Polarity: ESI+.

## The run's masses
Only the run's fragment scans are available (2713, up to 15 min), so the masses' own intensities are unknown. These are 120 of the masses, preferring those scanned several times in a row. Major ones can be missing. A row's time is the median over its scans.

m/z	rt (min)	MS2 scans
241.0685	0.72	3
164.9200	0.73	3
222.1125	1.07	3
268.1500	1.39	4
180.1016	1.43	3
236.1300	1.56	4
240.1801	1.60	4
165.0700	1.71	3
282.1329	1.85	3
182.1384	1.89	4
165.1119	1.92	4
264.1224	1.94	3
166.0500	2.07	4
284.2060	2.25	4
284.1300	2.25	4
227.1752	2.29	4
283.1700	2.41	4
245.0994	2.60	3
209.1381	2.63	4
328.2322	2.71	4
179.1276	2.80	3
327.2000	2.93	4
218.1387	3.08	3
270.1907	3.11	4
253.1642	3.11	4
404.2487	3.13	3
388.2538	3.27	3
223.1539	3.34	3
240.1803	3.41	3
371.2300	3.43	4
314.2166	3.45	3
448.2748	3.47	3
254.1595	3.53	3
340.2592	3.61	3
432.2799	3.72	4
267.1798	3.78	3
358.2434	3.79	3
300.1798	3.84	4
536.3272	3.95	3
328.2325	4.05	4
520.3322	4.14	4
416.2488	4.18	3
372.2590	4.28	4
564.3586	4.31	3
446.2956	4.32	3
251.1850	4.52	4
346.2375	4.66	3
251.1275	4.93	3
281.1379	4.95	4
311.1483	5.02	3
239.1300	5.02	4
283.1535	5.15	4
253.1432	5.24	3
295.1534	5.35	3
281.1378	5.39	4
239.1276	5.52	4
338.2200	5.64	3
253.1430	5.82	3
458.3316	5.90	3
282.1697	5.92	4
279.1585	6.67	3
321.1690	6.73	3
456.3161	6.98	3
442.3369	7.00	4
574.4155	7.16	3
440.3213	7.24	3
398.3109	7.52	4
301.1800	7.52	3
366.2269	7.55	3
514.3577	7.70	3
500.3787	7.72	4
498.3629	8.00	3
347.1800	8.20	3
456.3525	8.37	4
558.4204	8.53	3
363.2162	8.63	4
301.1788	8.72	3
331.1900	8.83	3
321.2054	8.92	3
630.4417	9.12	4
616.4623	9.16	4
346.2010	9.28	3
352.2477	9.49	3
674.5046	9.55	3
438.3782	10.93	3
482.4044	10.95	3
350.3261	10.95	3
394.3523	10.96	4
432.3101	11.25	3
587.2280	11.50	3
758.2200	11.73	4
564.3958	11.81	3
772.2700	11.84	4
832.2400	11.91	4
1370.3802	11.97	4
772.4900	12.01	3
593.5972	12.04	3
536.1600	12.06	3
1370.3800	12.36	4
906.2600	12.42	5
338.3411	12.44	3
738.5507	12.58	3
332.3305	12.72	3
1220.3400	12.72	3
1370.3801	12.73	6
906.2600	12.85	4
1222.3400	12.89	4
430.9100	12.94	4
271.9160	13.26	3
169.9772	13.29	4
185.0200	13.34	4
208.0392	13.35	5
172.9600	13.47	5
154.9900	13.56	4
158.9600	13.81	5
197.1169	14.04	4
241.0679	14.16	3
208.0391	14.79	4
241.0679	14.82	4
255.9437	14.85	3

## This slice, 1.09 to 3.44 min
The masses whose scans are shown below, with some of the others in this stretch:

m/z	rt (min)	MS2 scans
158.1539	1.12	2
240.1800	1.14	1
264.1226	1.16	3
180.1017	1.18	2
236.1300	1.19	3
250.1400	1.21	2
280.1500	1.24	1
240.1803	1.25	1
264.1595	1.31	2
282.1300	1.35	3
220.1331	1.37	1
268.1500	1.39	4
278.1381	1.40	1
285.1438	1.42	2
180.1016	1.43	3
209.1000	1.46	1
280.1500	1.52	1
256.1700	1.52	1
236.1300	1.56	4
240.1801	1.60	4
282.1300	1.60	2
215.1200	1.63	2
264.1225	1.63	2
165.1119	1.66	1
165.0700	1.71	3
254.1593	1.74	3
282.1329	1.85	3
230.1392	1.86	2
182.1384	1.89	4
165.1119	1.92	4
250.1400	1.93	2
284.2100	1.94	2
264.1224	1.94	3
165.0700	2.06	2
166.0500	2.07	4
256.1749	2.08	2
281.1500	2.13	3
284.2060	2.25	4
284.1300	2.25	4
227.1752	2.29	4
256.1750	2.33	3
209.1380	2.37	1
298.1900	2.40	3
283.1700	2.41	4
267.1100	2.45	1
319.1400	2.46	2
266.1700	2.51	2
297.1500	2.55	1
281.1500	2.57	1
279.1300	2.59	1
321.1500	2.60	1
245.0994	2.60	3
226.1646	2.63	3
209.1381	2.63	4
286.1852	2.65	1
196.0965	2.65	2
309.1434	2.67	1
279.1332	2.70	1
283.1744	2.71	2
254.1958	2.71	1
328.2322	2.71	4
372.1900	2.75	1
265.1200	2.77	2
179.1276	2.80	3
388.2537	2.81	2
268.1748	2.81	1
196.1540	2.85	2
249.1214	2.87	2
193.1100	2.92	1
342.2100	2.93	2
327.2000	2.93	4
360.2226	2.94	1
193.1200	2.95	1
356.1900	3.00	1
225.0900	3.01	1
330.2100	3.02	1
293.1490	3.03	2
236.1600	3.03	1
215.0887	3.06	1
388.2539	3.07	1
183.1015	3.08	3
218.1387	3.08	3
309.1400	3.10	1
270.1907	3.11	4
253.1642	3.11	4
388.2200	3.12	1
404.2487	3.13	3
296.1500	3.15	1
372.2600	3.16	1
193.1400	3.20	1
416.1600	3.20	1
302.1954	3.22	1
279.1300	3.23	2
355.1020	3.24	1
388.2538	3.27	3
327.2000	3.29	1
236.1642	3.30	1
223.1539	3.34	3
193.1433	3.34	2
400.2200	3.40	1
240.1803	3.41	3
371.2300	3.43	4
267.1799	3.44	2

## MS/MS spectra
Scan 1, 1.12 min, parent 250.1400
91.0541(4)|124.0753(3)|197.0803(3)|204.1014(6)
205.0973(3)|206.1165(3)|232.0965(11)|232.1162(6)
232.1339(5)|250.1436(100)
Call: Low-mass fragments fit 124.0753 C7H10NO+. No confident formula. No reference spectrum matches.

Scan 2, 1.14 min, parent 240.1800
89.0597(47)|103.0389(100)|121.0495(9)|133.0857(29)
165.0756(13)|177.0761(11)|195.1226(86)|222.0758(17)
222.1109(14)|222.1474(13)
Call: Ion C10H26NO5+, likely [M+NH4]+ of C10H22O5; structure open.
Peak formulas, by exact mass:
89.0597: C4H9O2+
103.0389: C4H7O3+
121.0495: C4H9O4+
195.1226: C8H19O5+ (C2H7N lost)

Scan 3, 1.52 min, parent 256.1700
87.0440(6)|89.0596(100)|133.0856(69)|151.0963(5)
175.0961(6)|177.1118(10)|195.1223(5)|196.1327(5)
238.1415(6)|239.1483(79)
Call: No confident formula. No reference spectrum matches.

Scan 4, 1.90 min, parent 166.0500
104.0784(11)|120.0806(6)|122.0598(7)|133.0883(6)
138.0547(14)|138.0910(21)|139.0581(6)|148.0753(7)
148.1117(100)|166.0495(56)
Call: Losses from the precursor: CO to 138.0547. Low-mass fragments fit 138.0547 C7H8NO2+, 122.0598 C7H8NO+. No confident formula. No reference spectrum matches.

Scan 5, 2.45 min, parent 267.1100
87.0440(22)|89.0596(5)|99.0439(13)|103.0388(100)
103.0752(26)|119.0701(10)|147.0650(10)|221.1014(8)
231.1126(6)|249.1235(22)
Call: Low-mass fragments fit 147.0650 C6H11O4+, 119.0701 C5H11O3+, 103.0752 C5H11O2+, 103.0388 C4H7O3+, 99.0439 C5H7O2+, 87.0440 C4H7O2+. No confident formula. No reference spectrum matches.

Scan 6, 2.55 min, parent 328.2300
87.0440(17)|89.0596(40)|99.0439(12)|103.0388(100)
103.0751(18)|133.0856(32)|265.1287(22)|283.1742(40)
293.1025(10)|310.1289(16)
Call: Low-mass fragments fit 103.0751 C5H11O2+, 103.0388 C4H7O3+, 99.0439 C5H7O2+, 89.0596 C4H9O2+, 87.0440 C4H7O2+. Possible markers: 89.0596 (polyethylene glycol unit). No confident formula. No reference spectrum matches.

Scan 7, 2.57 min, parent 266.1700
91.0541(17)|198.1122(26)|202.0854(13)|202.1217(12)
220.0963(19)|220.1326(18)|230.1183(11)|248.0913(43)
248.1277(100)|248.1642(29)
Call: Low-mass fragments fit 91.0541 C7H7+. Possible markers: 91.0541 (benzyl or tropylium). No confident formula. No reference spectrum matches.

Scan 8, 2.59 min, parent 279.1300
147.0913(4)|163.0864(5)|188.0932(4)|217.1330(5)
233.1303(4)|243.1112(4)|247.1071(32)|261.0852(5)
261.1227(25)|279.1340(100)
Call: No confident formula. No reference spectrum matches.

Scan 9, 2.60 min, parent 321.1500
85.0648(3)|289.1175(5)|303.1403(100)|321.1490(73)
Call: Losses from the precursor: H2O to 303.1403. No confident formula. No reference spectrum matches.

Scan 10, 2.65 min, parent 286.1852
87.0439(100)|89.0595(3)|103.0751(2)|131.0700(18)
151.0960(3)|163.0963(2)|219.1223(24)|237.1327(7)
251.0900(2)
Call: Ion C11H28NO7+, likely [M+NH4]+ of C11H24O7; structure open.
Possible structures for C11H24O7 [M+NH4]+ (probability):
COC(O)COCCOCCOCCOCCO, p=0.15
not listed, p=0.85
Peak formulas, by exact mass:
87.0439: C4H7O2+
131.0700: C6H11O3+
219.1223: C10H19O5+
237.1327: C10H21O6+

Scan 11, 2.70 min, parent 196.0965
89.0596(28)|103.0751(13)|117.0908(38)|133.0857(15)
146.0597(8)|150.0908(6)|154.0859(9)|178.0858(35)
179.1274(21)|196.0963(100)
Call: Ion C10H14NO3+, likely [M+H]+ of C10H13NO3; structure open.
Peak formulas, by exact mass:
89.0596: C4H9O2+
103.0751: C5H11O2+ (C5H3NO lost)
146.0597: C9H8NO+
150.0908: C9H12NO+ (CH2O2 lost)
154.0859: C8H12NO2+ (C2H2O lost)
178.0858: C10H12NO2+ (H2O lost)
196.0963: C10H14NO3+ precursor

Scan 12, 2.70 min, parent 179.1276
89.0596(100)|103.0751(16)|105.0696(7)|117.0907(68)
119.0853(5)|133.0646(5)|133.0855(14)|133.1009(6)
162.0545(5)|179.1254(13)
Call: [M+H]+ of C8H18O4; a weak lead is 2-[2-(2-Ethoxyethoxy)ethoxy]ethanol, CCOCCOCCOCCO or something close to it. Likely class: Organooxygen compounds.
Possible structures for C8H18O4 [M+H]+ (probability):
2-[2-(2-Ethoxyethoxy)ethoxy]ethanol, CCOCCOCCOCCO, p=0.28
not listed, p=0.72
Peak formulas, by exact mass:
89.0596: C4H9O2+ (C4H10O2 lost)
103.0751: C5H11O2+ (C3H8O2 lost)
117.0907: C6H13O2+ (C2H6O2 lost)
179.1254: C8H19O4+ precursor

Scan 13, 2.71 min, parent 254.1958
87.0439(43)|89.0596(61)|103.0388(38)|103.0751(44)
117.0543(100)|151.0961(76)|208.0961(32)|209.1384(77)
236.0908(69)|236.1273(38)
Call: Tentative composition C11H28NO5+.
Peak formulas, by exact mass:
87.0439: C4H7O2+
89.0596: C4H9O2+
103.0388: C4H7O3+
103.0751: C5H11O2+
117.0543: C5H9O3+
151.0961: C6H15O4+
209.1384: C9H21O5+ (C2H7N lost)

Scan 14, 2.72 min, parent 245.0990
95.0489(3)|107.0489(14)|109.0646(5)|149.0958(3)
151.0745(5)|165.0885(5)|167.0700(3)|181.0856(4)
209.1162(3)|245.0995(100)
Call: Low-mass fragments fit 109.0646 C7H9O+, 107.0489 C7H7O+, 95.0489 C6H7O+. No confident formula. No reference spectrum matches.

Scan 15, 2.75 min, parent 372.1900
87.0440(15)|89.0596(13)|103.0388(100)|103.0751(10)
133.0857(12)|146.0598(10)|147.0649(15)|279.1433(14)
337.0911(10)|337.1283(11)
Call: Low-mass fragments fit 147.0649 C6H11O4+, 103.0751 C5H11O2+, 103.0388 C4H7O3+, 89.0596 C4H9O2+, 87.0440 C4H7O2+. No confident formula. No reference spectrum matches.

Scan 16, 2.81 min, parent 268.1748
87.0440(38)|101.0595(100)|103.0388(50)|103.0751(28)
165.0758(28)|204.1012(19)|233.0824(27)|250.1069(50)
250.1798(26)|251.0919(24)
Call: Low-mass fragments fit 103.0751 C5H11O2+. No confident formula. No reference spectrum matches.

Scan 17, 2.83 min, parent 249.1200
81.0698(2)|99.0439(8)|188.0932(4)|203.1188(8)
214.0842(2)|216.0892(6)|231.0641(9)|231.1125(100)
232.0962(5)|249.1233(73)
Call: Ion C13H17N2O3+, likely [M+H]+ of C13H16N2O3; structure open.
Peak formulas, by exact mass:
99.0439: C5H7O2+
231.1125: C13H15N2O2+ (H2O lost)
232.0962: C13H14NO3+ (NH3 lost)
249.1233: C13H17N2O3+ precursor

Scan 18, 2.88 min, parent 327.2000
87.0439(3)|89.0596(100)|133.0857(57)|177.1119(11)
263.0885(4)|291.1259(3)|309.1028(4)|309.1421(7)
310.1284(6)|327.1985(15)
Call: [M+H]+ of C14H30O8; a weak lead is heptaethylene glycol, OCCOCCOCCOCCOCCOCCOCCO or something close to it.
Possible structures for C14H30O8 [M+H]+ (probability):
heptaethylene glycol, OCCOCCOCCOCCOCCOCCOCCO, p=0.14
not listed, p=0.86
Peak formulas, by exact mass:
89.0596: C4H9O2+
177.1119: C8H17O4+
327.1985: C14H31O8+ precursor

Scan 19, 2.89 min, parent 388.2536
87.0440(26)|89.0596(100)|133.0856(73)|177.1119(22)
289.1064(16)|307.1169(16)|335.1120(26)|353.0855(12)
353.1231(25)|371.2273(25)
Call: [M+NH4]+ of C16H34O9; best candidate, uncertain: Octaethylene glycol, OCCOCCOCCOCCOCCOCCOCCOCCO. Likely class: Organooxygen compounds.
Possible structures for C16H34O9 [M+NH4]+ (probability):
Octaethylene glycol, OCCOCCOCCOCCOCCOCCOCCOCCO, p=0.60
not listed, p=0.40
Peak formulas, by exact mass:
87.0440: C4H7O2+
89.0596: C4H9O2+
177.1119: C8H17O4+
371.2273: C16H35O9+ (NH3 lost)

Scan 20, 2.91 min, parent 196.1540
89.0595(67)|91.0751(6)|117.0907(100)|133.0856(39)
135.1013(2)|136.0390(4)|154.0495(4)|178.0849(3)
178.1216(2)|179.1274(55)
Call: This mass peaks at the same time as that of scan 12, and the two masses fit one molecule, C8H18O4, as [M+H]+ there and [M+NH4]+ here. Likely 2-[2-(2-Ethoxyethoxy)ethoxy]ethanol, CCOCCOCCOCCO (C8H18O4, [M+NH4]+). Likely class: Organooxygen compounds.
Possible structures for C8H18O4 [M+NH4]+ (probability):
2-[2-(2-Ethoxyethoxy)ethoxy]ethanol, CCOCCOCCOCCO, p=0.74
not listed, p=0.26
Peak formulas, by exact mass:
89.0595: C4H9O2+
91.0751: C4H11O2+
117.0907: C6H13O2+
179.1274: C8H19O4+ (NH3 lost)

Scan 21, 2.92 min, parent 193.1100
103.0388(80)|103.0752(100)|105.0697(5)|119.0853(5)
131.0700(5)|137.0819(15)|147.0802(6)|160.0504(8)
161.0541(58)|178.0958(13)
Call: Low-mass fragments fit 137.0819 C6H9N4+. No confident formula. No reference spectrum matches.

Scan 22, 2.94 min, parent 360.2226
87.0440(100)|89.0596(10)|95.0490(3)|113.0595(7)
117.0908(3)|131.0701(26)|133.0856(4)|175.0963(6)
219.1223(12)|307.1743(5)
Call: Tentative composition C14H34NO9+. This ion alone may not settle the call.
Peak formulas, by exact mass:
87.0440: C4H7O2+
89.0596: C4H9O2+
113.0595: C6H9O2+
131.0701: C6H11O3+
175.0963: C8H15O4+
307.1743: C14H27O7+ (2 H2O + NH3 lost)

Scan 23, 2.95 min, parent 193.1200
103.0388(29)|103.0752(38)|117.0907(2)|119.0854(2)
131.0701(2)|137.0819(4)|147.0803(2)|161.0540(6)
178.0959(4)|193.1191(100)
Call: Low-mass fragments fit 137.0819 C6H9N4+, 103.0752 C5H11O2+, 103.0388 C4H7O3+. No confident formula. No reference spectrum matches.

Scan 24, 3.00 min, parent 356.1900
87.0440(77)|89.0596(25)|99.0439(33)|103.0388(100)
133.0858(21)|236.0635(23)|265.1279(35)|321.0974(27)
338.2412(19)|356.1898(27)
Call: Ion C14H30NO9+, likely [M+NH4]+ of C14H26O9; structure open.
Possible structures for C14H26O9 [M+NH4]+ (probability):
CCOC(=O)COCCOCCOCCOCCOCC(=O)O, p=0.21
not listed, p=0.79
Peak formulas, by exact mass:
87.0440: C4H7O2+
89.0596: C4H9O2+
99.0439: C5H7O2+
103.0388: C4H7O3+
265.1279: C11H21O7+ (C3H9NO2 lost)
356.1898: C14H30NO9+ precursor

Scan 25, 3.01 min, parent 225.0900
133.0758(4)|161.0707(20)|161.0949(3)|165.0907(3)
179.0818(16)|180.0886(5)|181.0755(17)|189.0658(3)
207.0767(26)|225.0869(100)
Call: Low-mass fragments fit 133.0758 C8H9N2+. No confident formula. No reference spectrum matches.

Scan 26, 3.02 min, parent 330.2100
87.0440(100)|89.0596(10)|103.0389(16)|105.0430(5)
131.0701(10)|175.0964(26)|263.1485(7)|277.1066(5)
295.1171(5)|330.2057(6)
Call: Low-mass fragments fit 131.0701 C6H11O3+, 103.0389 C4H7O3+, 89.0596 C4H9O2+, 87.0440 C4H7O2+. Ranked ion formulas (unconfirmed): C17H32NO3S+, score 0.11. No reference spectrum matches.

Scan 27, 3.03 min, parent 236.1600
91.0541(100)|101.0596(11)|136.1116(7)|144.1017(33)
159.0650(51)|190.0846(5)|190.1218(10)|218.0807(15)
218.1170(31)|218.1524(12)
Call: Low-mass fragments fit 144.1017 C7H14NO2+, 101.0596 C5H9O2+. Ranked ion formulas (unconfirmed): C9H22N3O4+, score 0.26. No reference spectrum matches.

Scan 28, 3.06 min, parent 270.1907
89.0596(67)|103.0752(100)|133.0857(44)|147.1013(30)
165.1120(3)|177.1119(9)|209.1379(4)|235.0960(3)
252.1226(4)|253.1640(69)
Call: 2,5,8,11,14-Pentaoxahexadecan-16-ol, COCCOCCOCCOCCOCCO; C11H24O6, [M+NH4]+. No standard was run. Likely class: Organooxygen compounds.
Possible structures for C11H24O6 [M+NH4]+ (probability):
2,5,8,11,14-Pentaoxahexadecan-16-ol, COCCOCCOCCOCCOCCO, p=0.95
not listed, p=0.05
Peak formulas, by exact mass:
89.0596: C4H9O2+
103.0752: C5H11O2+
147.1013: C7H15O3+
177.1119: C8H17O4+
253.1640: C11H25O6+ (NH3 lost)

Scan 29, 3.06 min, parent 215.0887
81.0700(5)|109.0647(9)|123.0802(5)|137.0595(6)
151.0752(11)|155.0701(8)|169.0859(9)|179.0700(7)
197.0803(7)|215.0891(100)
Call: Ion C8H16NaO5+, likely [M+Na]+ of C8H16O5; structure open. This ion alone may not settle the call.
Peak formulas, by exact mass:
81.0700: C6H9+
109.0647: C7H9O+
123.0802: C8H11O+
137.0595: C8H9O2+
155.0701: C8H11O3+
215.0891: C8H16NaO5+ precursor

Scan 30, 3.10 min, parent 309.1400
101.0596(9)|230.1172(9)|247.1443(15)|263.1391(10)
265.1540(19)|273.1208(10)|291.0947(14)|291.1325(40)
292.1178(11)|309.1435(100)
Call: Likely metal adduct ion.

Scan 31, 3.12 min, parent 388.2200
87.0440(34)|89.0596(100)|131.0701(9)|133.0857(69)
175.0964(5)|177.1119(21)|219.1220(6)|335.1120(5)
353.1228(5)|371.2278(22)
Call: Low-mass fragments fit 131.0701 C6H11O3+, 89.0596 C4H9O2+, 87.0440 C4H7O2+. Possible markers: 89.0596 (polyethylene glycol unit). No confident formula. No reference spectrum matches.

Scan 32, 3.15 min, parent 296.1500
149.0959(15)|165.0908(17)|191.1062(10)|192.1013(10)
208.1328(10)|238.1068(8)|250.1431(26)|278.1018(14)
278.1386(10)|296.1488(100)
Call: Ion C15H22NO5+, likely [M+H]+ of C15H21NO5; structure open.
Peak formulas, by exact mass:
149.0959: C10H13O+
165.0908: C10H13O2+
191.1062: C12H15O2+
192.1013: C11H14NO2+
208.1328: C12H18NO2+ (C3H4O3 lost)
238.1068: C12H16NO4+ (C3H6O lost)
250.1431: C14H20NO3+ (CH2O2 lost)
278.1386: C15H20NO4+ (H2O lost)
296.1488: C15H22NO5+ precursor

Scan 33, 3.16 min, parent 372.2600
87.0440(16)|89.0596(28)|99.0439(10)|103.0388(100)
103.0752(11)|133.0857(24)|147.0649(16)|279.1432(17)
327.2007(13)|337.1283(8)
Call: Ion C16H38NO8+, likely [M+NH4]+ of C16H34O8; structure open.
Possible structures for C16H34O8 [M+NH4]+ (probability):
CCOCCOCCOCCOCCOCCOCCOCCO, p=0.13
not listed, p=0.87
Peak formulas, by exact mass:
87.0440: C4H7O2+
89.0596: C4H9O2+
99.0439: C5H7O2+
103.0388: C4H7O3+
103.0752: C5H11O2+
147.0649: C6H11O4+
327.2007: C14H31O8+ (C2H7N lost)

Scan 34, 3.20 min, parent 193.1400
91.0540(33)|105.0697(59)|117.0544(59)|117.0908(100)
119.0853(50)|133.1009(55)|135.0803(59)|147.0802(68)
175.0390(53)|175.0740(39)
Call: Low-mass fragments fit 117.0908 C6H13O2+. No confident formula. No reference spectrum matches.

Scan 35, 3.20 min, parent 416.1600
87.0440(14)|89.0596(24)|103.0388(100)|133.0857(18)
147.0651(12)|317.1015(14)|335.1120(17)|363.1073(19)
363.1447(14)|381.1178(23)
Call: Low-mass fragments fit 147.0651 C6H11O4+, 103.0388 C4H7O3+, 89.0596 C4H9O2+, 87.0440 C4H7O2+. Possible markers: 89.0596 (polyethylene glycol unit). No confident formula. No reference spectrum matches.

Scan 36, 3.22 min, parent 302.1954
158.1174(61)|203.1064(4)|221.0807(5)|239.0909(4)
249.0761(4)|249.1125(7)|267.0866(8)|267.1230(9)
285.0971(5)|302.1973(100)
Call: Ranked ion formulas (unconfirmed): C15H28NO5+, score 0.62. The first would be C15H27NO5 as [M+H]+. Assuming C15H28NO5+: fragments: 203.1064 C13H15O2+, 158.1174 C8H16NO2+. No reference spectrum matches.

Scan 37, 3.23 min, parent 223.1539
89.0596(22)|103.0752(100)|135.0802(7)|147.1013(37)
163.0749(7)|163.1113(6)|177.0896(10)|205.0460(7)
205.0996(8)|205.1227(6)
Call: [M+H]+ of C10H22O5; a weak lead is Tetraglyme, COCCOCCOCCOCCOC or something close to it.
Possible structures for C10H22O5 [M+H]+ (probability):
Tetraglyme, COCCOCCOCCOCCOC, p=0.19
not listed, p=0.81
Peak formulas, by exact mass:
89.0596: C4H9O2+
103.0752: C5H11O2+
135.0802: C9H11O+
147.1013: C7H15O3+ (C3H8O2 lost)

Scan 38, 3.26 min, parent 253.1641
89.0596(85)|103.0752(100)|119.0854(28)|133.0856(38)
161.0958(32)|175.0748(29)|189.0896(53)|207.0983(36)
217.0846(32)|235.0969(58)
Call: This mass peaks at the same time as that of scan 28, and together they fit one molecule, C11H24O6, as [M+NH4]+ there and [M+H]+ here. Going by this scan only: Low-mass fragments fit 103.0752 C5H11O2+, 89.0596 C4H9O2+. Possible markers: 89.0596 (polyethylene glycol unit). No confident formula. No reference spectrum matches.

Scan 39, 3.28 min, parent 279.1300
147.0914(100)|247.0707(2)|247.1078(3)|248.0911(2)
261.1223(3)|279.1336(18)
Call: Ranked ion formulas (unconfirmed): C9H19N4O6+, score 0.09. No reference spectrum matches.

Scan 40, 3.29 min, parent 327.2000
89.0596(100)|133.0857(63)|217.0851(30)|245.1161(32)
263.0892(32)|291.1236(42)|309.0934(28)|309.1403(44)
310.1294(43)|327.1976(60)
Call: [M+H]+ of C14H30O8; best candidate, uncertain: heptaethylene glycol, OCCOCCOCCOCCOCCOCCOCCO.

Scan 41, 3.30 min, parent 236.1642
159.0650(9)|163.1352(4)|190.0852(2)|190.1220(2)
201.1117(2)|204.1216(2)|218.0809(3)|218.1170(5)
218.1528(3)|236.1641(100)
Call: Tentative composition C14H22NO2+.

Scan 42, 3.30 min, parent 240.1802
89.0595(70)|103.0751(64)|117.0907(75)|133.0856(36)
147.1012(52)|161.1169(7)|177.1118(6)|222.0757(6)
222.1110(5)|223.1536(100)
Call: Appears at about the same time as scan 37, and together they fit one molecule, C10H22O5, as [M+H]+ there and [M+NH4]+ here. Without that clue: [M+NH4]+ of C10H22O5; best candidate, uncertain: 3,6,9,12-Tetraoxatetradecan-1-ol, CCOCCOCCOCCOCCO. Likely class: Organooxygen compounds.
Possible structures for C10H22O5 [M+NH4]+ (probability):
3,6,9,12-Tetraoxatetradecan-1-ol, CCOCCOCCOCCOCCO, p=0.65
not listed, p=0.35
Peak formulas, by exact mass:
89.0595: C4H9O2+
103.0751: C5H11O2+
117.0907: C6H13O2+
147.1012: C7H15O3+
161.1169: C8H17O3+
177.1118: C8H17O4+
223.1536: C10H23O5+ (NH3 lost)

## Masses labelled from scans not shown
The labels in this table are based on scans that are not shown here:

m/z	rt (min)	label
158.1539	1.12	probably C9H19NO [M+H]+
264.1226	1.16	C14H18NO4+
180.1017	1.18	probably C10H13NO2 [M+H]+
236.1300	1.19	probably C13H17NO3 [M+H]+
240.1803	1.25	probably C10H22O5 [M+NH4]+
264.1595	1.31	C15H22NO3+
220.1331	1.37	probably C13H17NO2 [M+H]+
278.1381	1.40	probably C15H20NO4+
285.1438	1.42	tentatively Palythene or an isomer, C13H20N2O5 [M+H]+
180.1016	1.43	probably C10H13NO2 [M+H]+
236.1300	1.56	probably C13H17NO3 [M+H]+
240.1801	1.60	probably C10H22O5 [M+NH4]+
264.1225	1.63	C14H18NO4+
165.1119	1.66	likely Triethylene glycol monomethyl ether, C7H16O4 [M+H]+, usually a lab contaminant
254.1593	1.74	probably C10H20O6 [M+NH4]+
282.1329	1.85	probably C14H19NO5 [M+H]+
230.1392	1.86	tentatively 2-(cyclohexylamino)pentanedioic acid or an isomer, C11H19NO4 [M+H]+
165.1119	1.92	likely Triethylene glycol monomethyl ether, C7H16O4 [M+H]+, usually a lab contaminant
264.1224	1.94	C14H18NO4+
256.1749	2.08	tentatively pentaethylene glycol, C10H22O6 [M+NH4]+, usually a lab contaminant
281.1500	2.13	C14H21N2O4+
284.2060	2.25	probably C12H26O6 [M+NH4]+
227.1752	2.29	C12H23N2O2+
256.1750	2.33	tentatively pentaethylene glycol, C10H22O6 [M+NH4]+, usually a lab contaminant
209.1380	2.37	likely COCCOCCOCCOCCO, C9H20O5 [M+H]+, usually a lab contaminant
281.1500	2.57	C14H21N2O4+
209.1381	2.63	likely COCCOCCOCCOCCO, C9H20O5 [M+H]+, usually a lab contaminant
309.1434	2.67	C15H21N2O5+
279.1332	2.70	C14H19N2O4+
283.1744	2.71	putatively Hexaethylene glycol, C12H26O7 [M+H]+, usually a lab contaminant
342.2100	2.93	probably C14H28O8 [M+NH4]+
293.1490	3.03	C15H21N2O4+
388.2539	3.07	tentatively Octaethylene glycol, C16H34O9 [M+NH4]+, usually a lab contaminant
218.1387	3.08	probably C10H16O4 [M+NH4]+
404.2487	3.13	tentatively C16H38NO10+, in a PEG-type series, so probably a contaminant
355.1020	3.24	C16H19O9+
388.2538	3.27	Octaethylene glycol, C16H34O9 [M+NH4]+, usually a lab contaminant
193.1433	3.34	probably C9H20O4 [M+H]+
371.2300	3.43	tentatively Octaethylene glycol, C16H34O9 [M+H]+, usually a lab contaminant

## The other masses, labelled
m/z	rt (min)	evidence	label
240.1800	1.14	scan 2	probably C10H22O5 [M+NH4]+
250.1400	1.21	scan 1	unassigned
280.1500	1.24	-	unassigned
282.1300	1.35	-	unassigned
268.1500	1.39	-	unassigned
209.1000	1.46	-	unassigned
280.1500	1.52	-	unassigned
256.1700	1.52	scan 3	unassigned
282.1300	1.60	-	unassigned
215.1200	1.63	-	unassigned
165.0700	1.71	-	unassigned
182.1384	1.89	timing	probably [M+NH4]+ of the molecule that gives 165.1119 (likely Triethylene glycol monomethyl ether), usually a lab contaminant
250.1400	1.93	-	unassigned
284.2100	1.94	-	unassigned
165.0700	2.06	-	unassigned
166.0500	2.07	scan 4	unassigned
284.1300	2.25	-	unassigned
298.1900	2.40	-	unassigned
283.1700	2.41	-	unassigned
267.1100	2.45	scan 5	unassigned
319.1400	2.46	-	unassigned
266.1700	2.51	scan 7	unassigned
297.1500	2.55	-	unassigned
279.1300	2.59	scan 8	unassigned
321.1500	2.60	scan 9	unassigned
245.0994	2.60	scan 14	unassigned
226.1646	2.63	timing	probably [M+NH4]+ of the molecule that gives 209.1381 (likely COCCOCCOCCOCCO), usually a lab contaminant
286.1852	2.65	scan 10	probably C11H24O7 [M+NH4]+
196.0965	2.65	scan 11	probably C10H13NO3 [M+H]+
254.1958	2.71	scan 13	tentatively C11H28NO5+
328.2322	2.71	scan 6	unassigned
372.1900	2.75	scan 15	unassigned
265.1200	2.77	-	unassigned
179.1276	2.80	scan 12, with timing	probably [M+H]+ of the molecule that gives 196.1540 (likely 2-[2-(2-Ethoxyethoxy)ethoxy]ethanol), usually a lab contaminant
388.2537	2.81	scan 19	tentatively Octaethylene glycol, C16H34O9 [M+NH4]+, usually a lab contaminant
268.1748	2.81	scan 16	unassigned
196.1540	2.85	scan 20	likely 2-[2-(2-Ethoxyethoxy)ethoxy]ethanol, C8H18O4 [M+NH4]+, usually a lab contaminant
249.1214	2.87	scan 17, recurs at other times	probably C13H16N2O3 [M+H]+ (perhaps background, or a peak's tail)
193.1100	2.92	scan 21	unassigned
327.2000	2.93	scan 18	tentatively heptaethylene glycol or an isomer, C14H30O8 [M+H]+, usually a lab contaminant
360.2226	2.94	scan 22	tentatively C14H34NO9+, in a PEG-type series, so probably a contaminant
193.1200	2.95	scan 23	unassigned
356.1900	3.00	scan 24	probably C14H26O9 [M+NH4]+
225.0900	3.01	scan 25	unassigned
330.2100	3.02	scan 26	unassigned
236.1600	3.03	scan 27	unassigned
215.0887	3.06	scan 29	probably C8H16O5 [M+Na]+
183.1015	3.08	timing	probably [M+H-H2O]+ of the molecule that gives 218.1387 (C10H16O4)
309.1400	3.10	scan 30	probably a metal adduct ion
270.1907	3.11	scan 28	2,5,8,11,14-Pentaoxahexadecan-16-ol, C11H24O6 [M+NH4]+, usually a lab contaminant
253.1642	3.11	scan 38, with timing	probably [M+H]+ of the molecule that gives 270.1907 (2,5,8,11,14-Pentaoxahexadecan-16-ol), usually a lab contaminant
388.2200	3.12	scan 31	unassigned
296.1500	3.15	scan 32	probably C15H21NO5 [M+H]+
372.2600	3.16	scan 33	probably C16H34O8 [M+NH4]+
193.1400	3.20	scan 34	unassigned
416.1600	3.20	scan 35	unassigned
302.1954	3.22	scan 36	unassigned
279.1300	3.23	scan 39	unassigned
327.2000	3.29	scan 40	tentatively heptaethylene glycol, C14H30O8 [M+H]+, usually a lab contaminant
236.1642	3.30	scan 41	tentatively C14H22NO2+
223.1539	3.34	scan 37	tentatively Tetraglyme or an isomer, C10H22O5 [M+H]+, usually a lab contaminant
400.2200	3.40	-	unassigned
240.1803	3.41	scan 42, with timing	tentatively 3,6,9,12-Tetraoxatetradecan-1-ol, C10H22O5 [M+NH4]+, usually a lab contaminant, though it may just be [M+NH4]+ of the molecule that gives 223.1539 (tentatively Tetraglyme or an isomer), usually a lab contaminant
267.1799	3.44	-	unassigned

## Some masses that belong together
- At 1.92 min, 2 masses probably come from one molecule, likely Triethylene glycol monomethyl ether (C7H16O4), usually a lab contaminant: 165.1119 [M+H]+ and 182.1384 [M+NH4]+.
- At 2.63 min, 2 masses probably come from one molecule, likely COCCOCCOCCOCCO (C9H20O5), usually a lab contaminant: 209.1381 [M+H]+ and 226.1646 [M+NH4]+.
- At 2.85 min, 2 masses probably come from one molecule, likely 2-[2-(2-Ethoxyethoxy)ethoxy]ethanol (C8H18O4), usually a lab contaminant: 196.1540 [M+NH4]+ and 179.1276 [M+H]+.
- At 3.08 min, 2 masses probably come from one molecule, C10H16O4: 218.1387 [M+NH4]+ and 183.1015 [M+H-H2O]+.
- At 3.11 min, 2 masses probably come from one molecule, 2,5,8,11,14-Pentaoxahexadecan-16-ol (C11H24O6), usually a lab contaminant: 270.1907 [M+NH4]+ and 253.1642 [M+H]+.